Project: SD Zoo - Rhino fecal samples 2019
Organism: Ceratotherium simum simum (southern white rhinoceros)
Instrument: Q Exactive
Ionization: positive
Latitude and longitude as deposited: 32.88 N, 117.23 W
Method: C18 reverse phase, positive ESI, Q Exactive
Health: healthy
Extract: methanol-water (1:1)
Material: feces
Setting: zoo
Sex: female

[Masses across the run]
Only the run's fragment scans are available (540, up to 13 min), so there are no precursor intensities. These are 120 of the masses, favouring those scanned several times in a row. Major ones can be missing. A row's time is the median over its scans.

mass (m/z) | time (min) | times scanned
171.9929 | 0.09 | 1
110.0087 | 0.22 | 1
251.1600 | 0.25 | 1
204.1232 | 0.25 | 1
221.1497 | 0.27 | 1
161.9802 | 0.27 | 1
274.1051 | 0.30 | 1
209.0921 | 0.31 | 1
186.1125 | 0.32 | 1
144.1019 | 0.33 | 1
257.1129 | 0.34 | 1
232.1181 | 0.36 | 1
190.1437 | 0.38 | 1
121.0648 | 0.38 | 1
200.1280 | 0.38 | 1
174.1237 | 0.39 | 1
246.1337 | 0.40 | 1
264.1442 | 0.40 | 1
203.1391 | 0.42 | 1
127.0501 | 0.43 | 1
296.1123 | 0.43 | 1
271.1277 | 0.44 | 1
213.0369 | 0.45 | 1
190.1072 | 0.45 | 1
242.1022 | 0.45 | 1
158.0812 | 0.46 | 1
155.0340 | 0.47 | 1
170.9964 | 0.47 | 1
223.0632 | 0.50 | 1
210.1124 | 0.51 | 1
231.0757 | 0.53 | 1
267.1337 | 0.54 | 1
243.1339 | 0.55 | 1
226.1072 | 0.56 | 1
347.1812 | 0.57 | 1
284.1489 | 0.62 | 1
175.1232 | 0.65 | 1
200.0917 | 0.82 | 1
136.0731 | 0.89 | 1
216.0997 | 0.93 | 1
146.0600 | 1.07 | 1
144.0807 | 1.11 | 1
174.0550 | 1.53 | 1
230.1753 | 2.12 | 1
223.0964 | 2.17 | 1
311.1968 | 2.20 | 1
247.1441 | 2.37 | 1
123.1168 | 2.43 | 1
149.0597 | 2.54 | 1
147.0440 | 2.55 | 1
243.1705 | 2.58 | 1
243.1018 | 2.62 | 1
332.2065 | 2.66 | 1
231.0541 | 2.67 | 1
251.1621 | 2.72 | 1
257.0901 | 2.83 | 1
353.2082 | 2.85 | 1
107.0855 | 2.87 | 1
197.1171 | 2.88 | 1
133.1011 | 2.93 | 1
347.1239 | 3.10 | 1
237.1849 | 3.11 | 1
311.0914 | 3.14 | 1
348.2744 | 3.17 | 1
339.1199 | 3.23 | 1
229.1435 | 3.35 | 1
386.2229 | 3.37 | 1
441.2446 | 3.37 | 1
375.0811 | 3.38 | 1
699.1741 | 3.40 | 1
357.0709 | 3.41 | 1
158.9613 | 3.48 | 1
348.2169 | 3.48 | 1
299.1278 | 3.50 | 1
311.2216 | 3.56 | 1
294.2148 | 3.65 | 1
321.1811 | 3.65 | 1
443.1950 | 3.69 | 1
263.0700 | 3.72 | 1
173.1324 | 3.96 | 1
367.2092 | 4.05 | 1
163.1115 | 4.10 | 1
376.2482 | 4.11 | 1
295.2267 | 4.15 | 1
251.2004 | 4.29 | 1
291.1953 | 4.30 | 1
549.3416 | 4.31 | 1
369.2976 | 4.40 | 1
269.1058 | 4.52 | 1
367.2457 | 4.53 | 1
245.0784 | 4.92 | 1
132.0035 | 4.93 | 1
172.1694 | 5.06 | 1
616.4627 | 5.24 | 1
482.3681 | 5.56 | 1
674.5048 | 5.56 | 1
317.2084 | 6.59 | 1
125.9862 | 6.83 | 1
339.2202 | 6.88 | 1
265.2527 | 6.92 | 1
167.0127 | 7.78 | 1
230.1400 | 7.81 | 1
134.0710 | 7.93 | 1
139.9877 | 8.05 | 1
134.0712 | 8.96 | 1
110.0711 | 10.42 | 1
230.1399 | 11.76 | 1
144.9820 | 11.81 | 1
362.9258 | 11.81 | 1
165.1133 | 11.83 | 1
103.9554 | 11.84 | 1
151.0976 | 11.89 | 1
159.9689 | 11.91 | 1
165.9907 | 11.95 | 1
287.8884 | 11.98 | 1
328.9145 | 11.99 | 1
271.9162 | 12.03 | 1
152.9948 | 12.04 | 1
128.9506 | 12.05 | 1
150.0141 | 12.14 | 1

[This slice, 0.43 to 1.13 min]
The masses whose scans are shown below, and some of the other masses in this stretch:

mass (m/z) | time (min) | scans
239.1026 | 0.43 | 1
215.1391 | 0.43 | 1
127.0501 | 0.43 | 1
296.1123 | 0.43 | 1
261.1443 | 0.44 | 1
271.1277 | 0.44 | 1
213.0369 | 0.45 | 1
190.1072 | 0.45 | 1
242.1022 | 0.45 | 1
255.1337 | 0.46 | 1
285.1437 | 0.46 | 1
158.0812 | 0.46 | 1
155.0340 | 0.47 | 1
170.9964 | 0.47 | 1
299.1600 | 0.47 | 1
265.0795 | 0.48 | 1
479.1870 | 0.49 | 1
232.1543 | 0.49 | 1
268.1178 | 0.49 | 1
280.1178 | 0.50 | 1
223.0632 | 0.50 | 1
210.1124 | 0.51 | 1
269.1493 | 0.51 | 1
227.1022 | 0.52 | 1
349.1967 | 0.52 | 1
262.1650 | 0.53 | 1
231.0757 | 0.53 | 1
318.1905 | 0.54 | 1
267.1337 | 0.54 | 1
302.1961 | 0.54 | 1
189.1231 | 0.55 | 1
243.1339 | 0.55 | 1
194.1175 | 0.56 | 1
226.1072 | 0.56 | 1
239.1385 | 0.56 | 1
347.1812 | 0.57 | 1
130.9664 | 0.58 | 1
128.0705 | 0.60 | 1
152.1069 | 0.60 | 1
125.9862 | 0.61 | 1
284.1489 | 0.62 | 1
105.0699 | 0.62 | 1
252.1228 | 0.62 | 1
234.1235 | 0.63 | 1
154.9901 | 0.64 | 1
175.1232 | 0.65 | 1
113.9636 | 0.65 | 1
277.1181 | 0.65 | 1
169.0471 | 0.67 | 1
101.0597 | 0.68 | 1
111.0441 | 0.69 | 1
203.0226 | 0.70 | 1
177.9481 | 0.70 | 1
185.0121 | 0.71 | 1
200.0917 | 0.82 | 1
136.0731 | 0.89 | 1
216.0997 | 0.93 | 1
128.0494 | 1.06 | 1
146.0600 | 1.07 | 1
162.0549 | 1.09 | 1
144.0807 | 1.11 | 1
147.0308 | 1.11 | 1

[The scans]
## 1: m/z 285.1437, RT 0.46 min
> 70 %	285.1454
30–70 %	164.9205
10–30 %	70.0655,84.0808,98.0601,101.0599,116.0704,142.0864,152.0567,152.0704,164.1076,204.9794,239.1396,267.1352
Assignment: Best ion formula, uncertain: C13H21N2O5+. This scan alone may not settle the call.

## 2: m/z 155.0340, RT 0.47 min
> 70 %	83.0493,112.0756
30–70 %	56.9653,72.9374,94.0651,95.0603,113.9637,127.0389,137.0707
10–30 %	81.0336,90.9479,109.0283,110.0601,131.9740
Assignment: Losses from the precursor: CO to 127.0389, CH2O2 to 109.0283, C2H2O3 to 81.0336. Ion formula C7H7O4+; adduct and structure open. Some main peaks are unassigned, so the spectrum may be mixed.

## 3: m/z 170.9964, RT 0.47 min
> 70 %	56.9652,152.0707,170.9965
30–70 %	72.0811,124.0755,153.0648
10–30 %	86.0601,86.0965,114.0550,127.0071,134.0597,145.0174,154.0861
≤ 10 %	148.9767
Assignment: Losses from the precursor: CO2 to 127.0071. No confident formula. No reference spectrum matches.

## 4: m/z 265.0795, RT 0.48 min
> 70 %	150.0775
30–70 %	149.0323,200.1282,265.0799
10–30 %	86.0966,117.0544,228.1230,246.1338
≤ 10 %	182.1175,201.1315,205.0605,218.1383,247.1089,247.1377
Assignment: Assigned ions: 149.0323 C5H6N2NaO2+, 86.0966 C5H12N+. Ion formula C10H14N2NaO5+; adduct and structure open.

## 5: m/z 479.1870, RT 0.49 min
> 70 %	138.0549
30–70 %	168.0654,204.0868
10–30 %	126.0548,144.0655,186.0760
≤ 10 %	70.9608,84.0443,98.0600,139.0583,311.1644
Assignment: Assigned product ions: 204.0868 C8H14NO5+, 186.0760 C8H12NO4+, 168.0654 C8H10NO3+, 144.0655 C6H10NO3+, 138.0549 C7H8NO2+, 126.0548 C6H8NO2+. [M+H-H2O]+ of C19H32N2O13; probably (NAG)(NAM)-None, CC(=O)NC1C(OC2C(CO)OC(O)C(NC(C)=O)C2OC(C)C(=O)O)OC(CO)C(O)C1O or a near isomer. Likely class: Organooxygen compounds.
Ranked candidates: (NAG)(NAM)-None, CC(=O)NC1C(OC2C(CO)OC(O)C(NC(C)=O)C2OC(C)C(=O)O)OC(CO)C(O)C1O as [M+H-H2O]+: 48% | (NAG)(anNAM)-None, CC(=O)NC1C(OC2C3COC(O3)C(NC(C)=O)C2OC(C)C(=O)O)OC(CO)C(O)C1O as [M+H]+: 7% | beta-MurNAc-(1->4)-GlcpNAc, CC(=O)NC1C(O)OC(CO)C(OC2OC(CO)C(O)C(OC(C)C(=O)O)C2NC(C)=O)C1O as [M+H-H2O]+: 7% | CC(=O)NC1C(OC(=O)C(C)OC2C(O)C(CO)OC(O)C2NC(C)=O)OC(CO)C(O)C1O as [M+H-H2O]+: 3% | none of these: 35%

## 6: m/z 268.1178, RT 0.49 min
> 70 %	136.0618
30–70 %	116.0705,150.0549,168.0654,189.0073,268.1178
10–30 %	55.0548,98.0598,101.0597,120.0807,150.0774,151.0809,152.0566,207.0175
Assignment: C13H18NO5+; most likely C13H17NO5 as [M+H]+. No structure assigned.

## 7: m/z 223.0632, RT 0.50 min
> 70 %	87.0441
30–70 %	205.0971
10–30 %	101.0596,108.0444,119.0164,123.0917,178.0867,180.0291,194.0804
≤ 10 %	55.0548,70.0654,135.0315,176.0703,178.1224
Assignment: Small ions: 123.0917 C7H11N2+, 108.0444 C6H6NO+, 101.0596 C5H9O2+, 87.0441 C4H7O2+, 70.0654 C4H8N+. No confident formula. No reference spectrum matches.

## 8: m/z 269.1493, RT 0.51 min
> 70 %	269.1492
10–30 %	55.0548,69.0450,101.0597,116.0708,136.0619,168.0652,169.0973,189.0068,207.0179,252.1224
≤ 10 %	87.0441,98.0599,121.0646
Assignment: Losses from the precursor: NH3 to 252.1224. Best ion formula, uncertain: C13H21N2O4+. This scan alone may not settle the call.

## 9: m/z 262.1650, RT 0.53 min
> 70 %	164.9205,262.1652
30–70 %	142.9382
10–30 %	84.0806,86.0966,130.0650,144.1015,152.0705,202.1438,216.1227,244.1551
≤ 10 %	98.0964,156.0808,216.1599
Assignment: Losses from the precursor: H2O to 244.1551, CH2O2 to 216.1599, C2H6O to 216.1227, C2H4O2 to 202.1438. Fragment formulas: 216.1227 C10H18NO4+, 86.0966 C5H12N+. Best ion formula, uncertain: C12H24NO5+.

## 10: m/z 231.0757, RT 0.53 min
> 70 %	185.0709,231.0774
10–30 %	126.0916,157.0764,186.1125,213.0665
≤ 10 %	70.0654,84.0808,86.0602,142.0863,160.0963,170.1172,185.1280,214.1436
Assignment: Losses from the precursor: CH2O2 to 185.0709, C2H2O3 to 157.0764. Fragment formulas: 213.0665 C12H9N2O2+, 185.0709 C11H9N2O+, 157.0764 C10H9N2+. C12H11N2O3+; most likely C12H10N2O3 as [M+H]+. No structure assigned.
Ranked candidates for C12H10N2O3 [M+H]+: O=C1NC(C(=O)O)Cc2c[nH]c3cccc1c23: 14% | O=C1NC(C(=O)O)Cc2c1[nH]c1ccccc21: 11% | none of these: 75%

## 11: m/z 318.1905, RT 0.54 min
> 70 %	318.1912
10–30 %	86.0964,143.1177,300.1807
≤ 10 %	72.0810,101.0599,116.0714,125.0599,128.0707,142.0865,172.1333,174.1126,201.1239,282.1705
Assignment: Losses from the precursor: H2O to 300.1807, 2 H2O to 282.1705, C6H10O4 to 172.1333. Best ion formula, uncertain: C15H28NO6+. This scan alone may not settle the call.
Ranked candidates for C15H27NO6 [M+H]+: CC(C)C(O)(C(=O)OCC1CC[N+]2([O-])CCC(O)C12)C(C)O: 17% | CC(C)C(O)(C(=O)OC1CC[N+]2([O-])CCC(CO)C12)C(C)O: 11% | none of these: 72%

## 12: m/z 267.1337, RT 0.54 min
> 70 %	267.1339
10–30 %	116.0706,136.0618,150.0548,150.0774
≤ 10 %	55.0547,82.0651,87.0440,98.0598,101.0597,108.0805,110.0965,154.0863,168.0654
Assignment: Fragment formulas: 154.0863 C8H12NO2+, 150.0548 C8H8NO2+, 116.0706 C5H10NO2+. Best ion formula, uncertain: C13H19N2O4+.

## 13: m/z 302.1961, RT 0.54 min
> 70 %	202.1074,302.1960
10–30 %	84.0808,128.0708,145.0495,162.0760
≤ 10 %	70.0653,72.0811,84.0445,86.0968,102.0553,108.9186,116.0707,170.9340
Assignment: Assigned ions: 202.1074 C9H16NO4+, 162.0760 C6H12NO4+, 145.0495 C6H9O4+. [M+H]+ of C15H27NO5; best candidate, uncertain: CC1(C)CC(O)CC(C)(C)N1CCOC(=O)CCC(=O)O.
Ranked candidates for C15H27NO5 [M+H]+: CC1(C)CC(O)CC(C)(C)N1CCOC(=O)CCC(=O)O: 70% | none of these: 30%

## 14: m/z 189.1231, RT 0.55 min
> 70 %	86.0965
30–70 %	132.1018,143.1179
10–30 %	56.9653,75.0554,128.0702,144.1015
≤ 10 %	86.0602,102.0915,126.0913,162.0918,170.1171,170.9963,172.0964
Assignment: Losses from the precursor: CH3NO to 144.1015, CH2O2 to 143.1179. Assigned product ions: 143.1179 C7H15N2O+, 86.0965 C5H12N+. Tentatively Gly-Ile, CCC(C)C(NC(=O)CN)C(=O)O or a related isomer (C8H16N2O3, [M+H]+). Likely class: Carboxylic acids and derivatives.

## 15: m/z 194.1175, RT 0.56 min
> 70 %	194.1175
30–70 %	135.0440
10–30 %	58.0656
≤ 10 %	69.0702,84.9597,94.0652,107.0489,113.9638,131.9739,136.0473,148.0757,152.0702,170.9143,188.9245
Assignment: Losses from the precursor: C3H9N to 135.0440. Fragment formulas: 135.0440 C8H7O2+, 58.0656 C3H8N+. [M]+ of C11H16NO2; best candidate, uncertain: (4-carboxyphenyl)methyl-trimethylazanium, C[N+](C)(C)Cc1ccc(C(=O)O)cc1.
Ranked candidates for C11H16NO2 [M]+: (4-carboxyphenyl)methyl-trimethylazanium, C[N+](C)(C)Cc1ccc(C(=O)O)cc1: 54% | (3-carboxyphenyl)methyl-trimethylazanium, C[N+](C)(C)Cc1cccc(C(=O)O)c1: 6% | none of these: 40%

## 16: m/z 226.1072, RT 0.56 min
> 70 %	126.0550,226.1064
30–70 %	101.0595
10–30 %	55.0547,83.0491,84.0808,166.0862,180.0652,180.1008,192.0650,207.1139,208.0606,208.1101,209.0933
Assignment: Losses from the precursor: CH2O2 to 180.1008, C2H6O to 180.0652, C2H4O2 to 166.0862. Peaks explained: 180.0652 C9H10NO3+, 126.0550 C6H8NO2+, 101.0595 C5H9O2+, 55.0547 C4H7+. C11H16NO4+; most likely C11H15NO4 as [M+H]+. No structure assigned.

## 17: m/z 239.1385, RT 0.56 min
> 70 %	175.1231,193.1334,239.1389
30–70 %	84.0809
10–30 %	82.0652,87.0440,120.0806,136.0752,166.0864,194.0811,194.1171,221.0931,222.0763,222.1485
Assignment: Losses from the precursor: CH3NO to 194.1171, C2H7N to 194.0811, CH2O2 to 193.1334, CH2O2 + H2O to 175.1231. Assigned product ions: 194.0811 C10H12NO3+, 193.1334 C11H17N2O+, 175.1231 C11H15N2+, 166.0864 C9H12NO2+, 84.0809 C5H10N+, 82.0652 C5H8N+. Best ion formula, uncertain: C12H19N2O3+.

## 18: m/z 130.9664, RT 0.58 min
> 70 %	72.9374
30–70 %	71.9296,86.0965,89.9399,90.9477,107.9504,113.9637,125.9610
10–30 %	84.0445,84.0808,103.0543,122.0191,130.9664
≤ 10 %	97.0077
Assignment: Probably not a sample metabolite as such: iron adduct ion, FeC2H5NO2+.

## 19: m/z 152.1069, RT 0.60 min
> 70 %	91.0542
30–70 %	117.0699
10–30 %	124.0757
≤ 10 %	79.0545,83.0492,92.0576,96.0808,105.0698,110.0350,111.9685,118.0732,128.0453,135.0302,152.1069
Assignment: Losses from the precursor: C2H4 to 124.0757, H2O + NH3 to 117.0699. Peaks explained: 117.0699 C9H9+, 91.0542 C7H7+. [M+H]+ of C9H13NO, probably Phenylalaninol, NC(CO)Cc1ccccc1. Likely class: Benzene and substituted derivatives.
Ranked candidates for C9H13NO [M+H]+: Phenylalaninol, NC(CO)Cc1ccccc1: 77% | none of these: 23%

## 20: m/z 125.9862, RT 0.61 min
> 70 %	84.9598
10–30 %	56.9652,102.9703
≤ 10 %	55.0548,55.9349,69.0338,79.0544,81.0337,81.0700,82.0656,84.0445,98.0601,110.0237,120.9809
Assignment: Probably not a sample metabolite as such: calcium adduct ion, CaC3H4NO2+.

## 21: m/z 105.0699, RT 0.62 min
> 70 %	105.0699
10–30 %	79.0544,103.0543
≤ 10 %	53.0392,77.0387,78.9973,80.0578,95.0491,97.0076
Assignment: Peaks explained: 79.0544 C6H7+, 77.0387 C6H5+, 53.0392 C4H5+. Ion formula C8H9+; adduct and structure open.

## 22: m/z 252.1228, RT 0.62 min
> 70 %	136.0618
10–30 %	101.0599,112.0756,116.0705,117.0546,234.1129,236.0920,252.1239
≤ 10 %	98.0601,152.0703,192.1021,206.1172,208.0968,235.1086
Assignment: Losses from the precursor: H2O to 234.1129. Fragment formulas: 234.1129 C13H16NO3+, 117.0546 C5H9O3+. C13H18NO4+; most likely C13H17NO4 as [M+H]+. No structure assigned.

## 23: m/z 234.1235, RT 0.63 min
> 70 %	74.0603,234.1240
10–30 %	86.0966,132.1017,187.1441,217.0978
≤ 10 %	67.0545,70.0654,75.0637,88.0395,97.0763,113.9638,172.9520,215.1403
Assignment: Losses from the precursor: NH3 to 217.0978. Best ion formula, uncertain: C12H16N3O2+. This scan alone may not settle the call.

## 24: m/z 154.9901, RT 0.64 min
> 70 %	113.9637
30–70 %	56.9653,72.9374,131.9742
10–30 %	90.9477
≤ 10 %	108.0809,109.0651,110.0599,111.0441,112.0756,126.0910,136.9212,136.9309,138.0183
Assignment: Reads as inorganic or metal-containing ion.

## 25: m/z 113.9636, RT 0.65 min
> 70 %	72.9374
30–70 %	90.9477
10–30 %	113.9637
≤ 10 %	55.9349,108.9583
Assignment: Reads as inorganic or metal-containing ion.

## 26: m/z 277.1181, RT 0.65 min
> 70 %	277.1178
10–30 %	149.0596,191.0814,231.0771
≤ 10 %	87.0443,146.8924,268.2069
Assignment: Losses from the precursor: C2H6O to 231.0771. C14H17N2O4+; most likely C14H16N2O4 as [M+H]+. No structure assigned. This scan alone may not settle the call.
Ranked candidates for C14H16N2O4 [M+H]+: Oxagrelate, CCOC(=O)c1c(C)cc2c(CO)n[nH]c(=O)c2c1C: 29% | none of these: 71%

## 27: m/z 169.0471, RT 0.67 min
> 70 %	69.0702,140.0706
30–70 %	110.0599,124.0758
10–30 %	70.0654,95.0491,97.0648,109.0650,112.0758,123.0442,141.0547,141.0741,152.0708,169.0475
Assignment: Small ions: 97.0648 C6H9O+, 69.0702 C5H9+. No confident formula. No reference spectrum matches.

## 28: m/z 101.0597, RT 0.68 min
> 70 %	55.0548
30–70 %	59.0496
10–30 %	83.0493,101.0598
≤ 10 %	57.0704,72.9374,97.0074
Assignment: Losses from the precursor: H2O to 83.0493, C2H2O to 59.0496, CH2O2 to 55.0548. Fragment formulas: 83.0493 C5H7O+, 59.0496 C3H7O+, 55.0548 C4H7+. [M+H]+ of C5H8O2; best candidate, uncertain: 5-valerolactone, O=C1CCCCO1. Likely class: Lactones.
Ranked candidates for C5H8O2 [M+H]+: 5-valerolactone, O=C1CCCCO1: 64% | Gamma-Valerolactone, CC1CCC(=O)O1: 5% | none of these: 31%

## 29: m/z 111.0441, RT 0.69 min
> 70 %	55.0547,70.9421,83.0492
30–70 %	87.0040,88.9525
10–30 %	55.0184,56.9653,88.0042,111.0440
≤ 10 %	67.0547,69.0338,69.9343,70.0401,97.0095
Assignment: Losses from the precursor: CO to 83.0492. Ion formula C6H7O2+; adduct and structure open.

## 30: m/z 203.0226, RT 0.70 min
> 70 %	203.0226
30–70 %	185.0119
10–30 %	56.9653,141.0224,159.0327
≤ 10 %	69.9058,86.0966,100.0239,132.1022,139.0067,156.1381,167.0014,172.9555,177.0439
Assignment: Probably not a sample metabolite as such: calcium adduct ion, CaC6H11O5+.

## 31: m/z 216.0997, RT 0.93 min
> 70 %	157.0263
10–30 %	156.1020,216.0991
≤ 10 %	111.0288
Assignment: Losses from the precursor: C3H9N to 157.0263. Fragment formulas: 157.0263 C8H6NaO2+, 156.1020 C8H14NO2+. C11H15NNaO2+; most likely C11H15NO2 as [M+Na]+. No structure assigned.

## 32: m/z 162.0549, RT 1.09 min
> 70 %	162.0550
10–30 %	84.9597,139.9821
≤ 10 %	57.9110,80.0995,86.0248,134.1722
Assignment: Best ion formula, uncertain: C9H8NO2+.

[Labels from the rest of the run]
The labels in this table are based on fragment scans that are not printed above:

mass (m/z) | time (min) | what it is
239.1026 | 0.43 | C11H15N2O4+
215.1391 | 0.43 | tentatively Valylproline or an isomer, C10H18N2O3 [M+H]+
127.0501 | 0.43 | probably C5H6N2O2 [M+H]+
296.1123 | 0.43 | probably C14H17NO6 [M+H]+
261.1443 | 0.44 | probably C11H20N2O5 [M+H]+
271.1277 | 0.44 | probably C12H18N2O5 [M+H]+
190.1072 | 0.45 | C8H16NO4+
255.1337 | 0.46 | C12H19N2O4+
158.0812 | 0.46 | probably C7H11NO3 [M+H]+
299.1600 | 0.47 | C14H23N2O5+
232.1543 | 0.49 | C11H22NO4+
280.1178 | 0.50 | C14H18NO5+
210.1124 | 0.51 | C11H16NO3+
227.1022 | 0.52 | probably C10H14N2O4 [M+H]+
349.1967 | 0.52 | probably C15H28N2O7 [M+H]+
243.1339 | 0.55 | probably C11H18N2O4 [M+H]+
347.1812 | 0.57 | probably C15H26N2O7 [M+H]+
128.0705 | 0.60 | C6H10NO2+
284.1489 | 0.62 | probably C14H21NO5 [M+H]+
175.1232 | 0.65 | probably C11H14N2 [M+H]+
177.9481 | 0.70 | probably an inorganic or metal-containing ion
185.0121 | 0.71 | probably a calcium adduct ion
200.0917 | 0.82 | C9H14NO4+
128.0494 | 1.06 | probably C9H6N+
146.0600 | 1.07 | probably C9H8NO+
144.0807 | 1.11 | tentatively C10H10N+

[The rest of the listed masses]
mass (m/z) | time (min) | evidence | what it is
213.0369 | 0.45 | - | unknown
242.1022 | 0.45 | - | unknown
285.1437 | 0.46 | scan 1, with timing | probably [M+NH4]+ of the molecule that gives 268.1178 (C13H17NO5)
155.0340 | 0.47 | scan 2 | probably C7H7O4+ (the spectrum may be mixed)
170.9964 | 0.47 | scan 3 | unknown
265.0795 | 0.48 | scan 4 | probably C10H14N2NaO5+
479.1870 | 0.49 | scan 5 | likely (NAG)(NAM)-None or an isomer, C19H32N2O13 [M+H-H2O]+
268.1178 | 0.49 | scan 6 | probably C13H17NO5 [M+H]+
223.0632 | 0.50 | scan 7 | unknown
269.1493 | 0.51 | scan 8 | tentatively C13H21N2O4+
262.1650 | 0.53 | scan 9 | tentatively C12H24NO5+
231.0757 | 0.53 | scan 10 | probably C12H10N2O3 [M+H]+
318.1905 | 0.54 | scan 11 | tentatively C15H28NO6+
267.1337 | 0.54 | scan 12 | tentatively C13H19N2O4+
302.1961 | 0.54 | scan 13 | tentatively CC1(C)CC(O)CC(C)(C)N1CCOC(=O)CCC(=O)O, C15H27NO5 [M+H]+, usually a lab contaminant
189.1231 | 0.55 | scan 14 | tentatively Gly-Ile or an isomer, C8H16N2O3 [M+H]+
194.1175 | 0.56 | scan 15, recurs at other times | tentatively (4-carboxyphenyl)methyl-trimethylazanium, C11H16NO2 [M]+, usually a lab contaminant (perhaps background, or a peak's tail)
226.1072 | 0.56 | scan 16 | probably C11H15NO4 [M+H]+
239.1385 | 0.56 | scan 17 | tentatively C12H19N2O3+
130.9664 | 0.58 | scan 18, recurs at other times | probably an iron adduct ion (perhaps background, or a peak's tail)
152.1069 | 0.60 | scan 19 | likely Phenylalaninol, C9H13NO [M+H]+
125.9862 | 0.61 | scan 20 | probably a calcium adduct ion
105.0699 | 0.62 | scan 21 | probably C8H9+
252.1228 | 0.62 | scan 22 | probably C13H17NO4 [M+H]+
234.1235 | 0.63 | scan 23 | tentatively C12H16N3O2+
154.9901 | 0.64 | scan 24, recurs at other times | probably an inorganic or metal-containing ion (perhaps background, or a peak's tail)
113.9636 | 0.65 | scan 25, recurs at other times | probably an inorganic or metal-containing ion (perhaps background, or a peak's tail)
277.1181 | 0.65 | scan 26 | probably C14H16N2O4 [M+H]+
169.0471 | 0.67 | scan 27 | unknown
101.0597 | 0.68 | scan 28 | tentatively 5-valerolactone, C5H8O2 [M+H]+
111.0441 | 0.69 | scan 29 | probably C6H7O2+
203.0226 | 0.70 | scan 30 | probably a calcium adduct ion
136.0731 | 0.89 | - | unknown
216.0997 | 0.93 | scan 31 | probably C11H15NO2 [M+Na]+
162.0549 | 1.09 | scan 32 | tentatively C9H8NO2+
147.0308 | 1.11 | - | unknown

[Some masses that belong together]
- At 0.49 min, 2 masses probably come from one molecule, C13H17NO5: 268.1178 [M+H]+ and 285.1437 [M+NH4]+.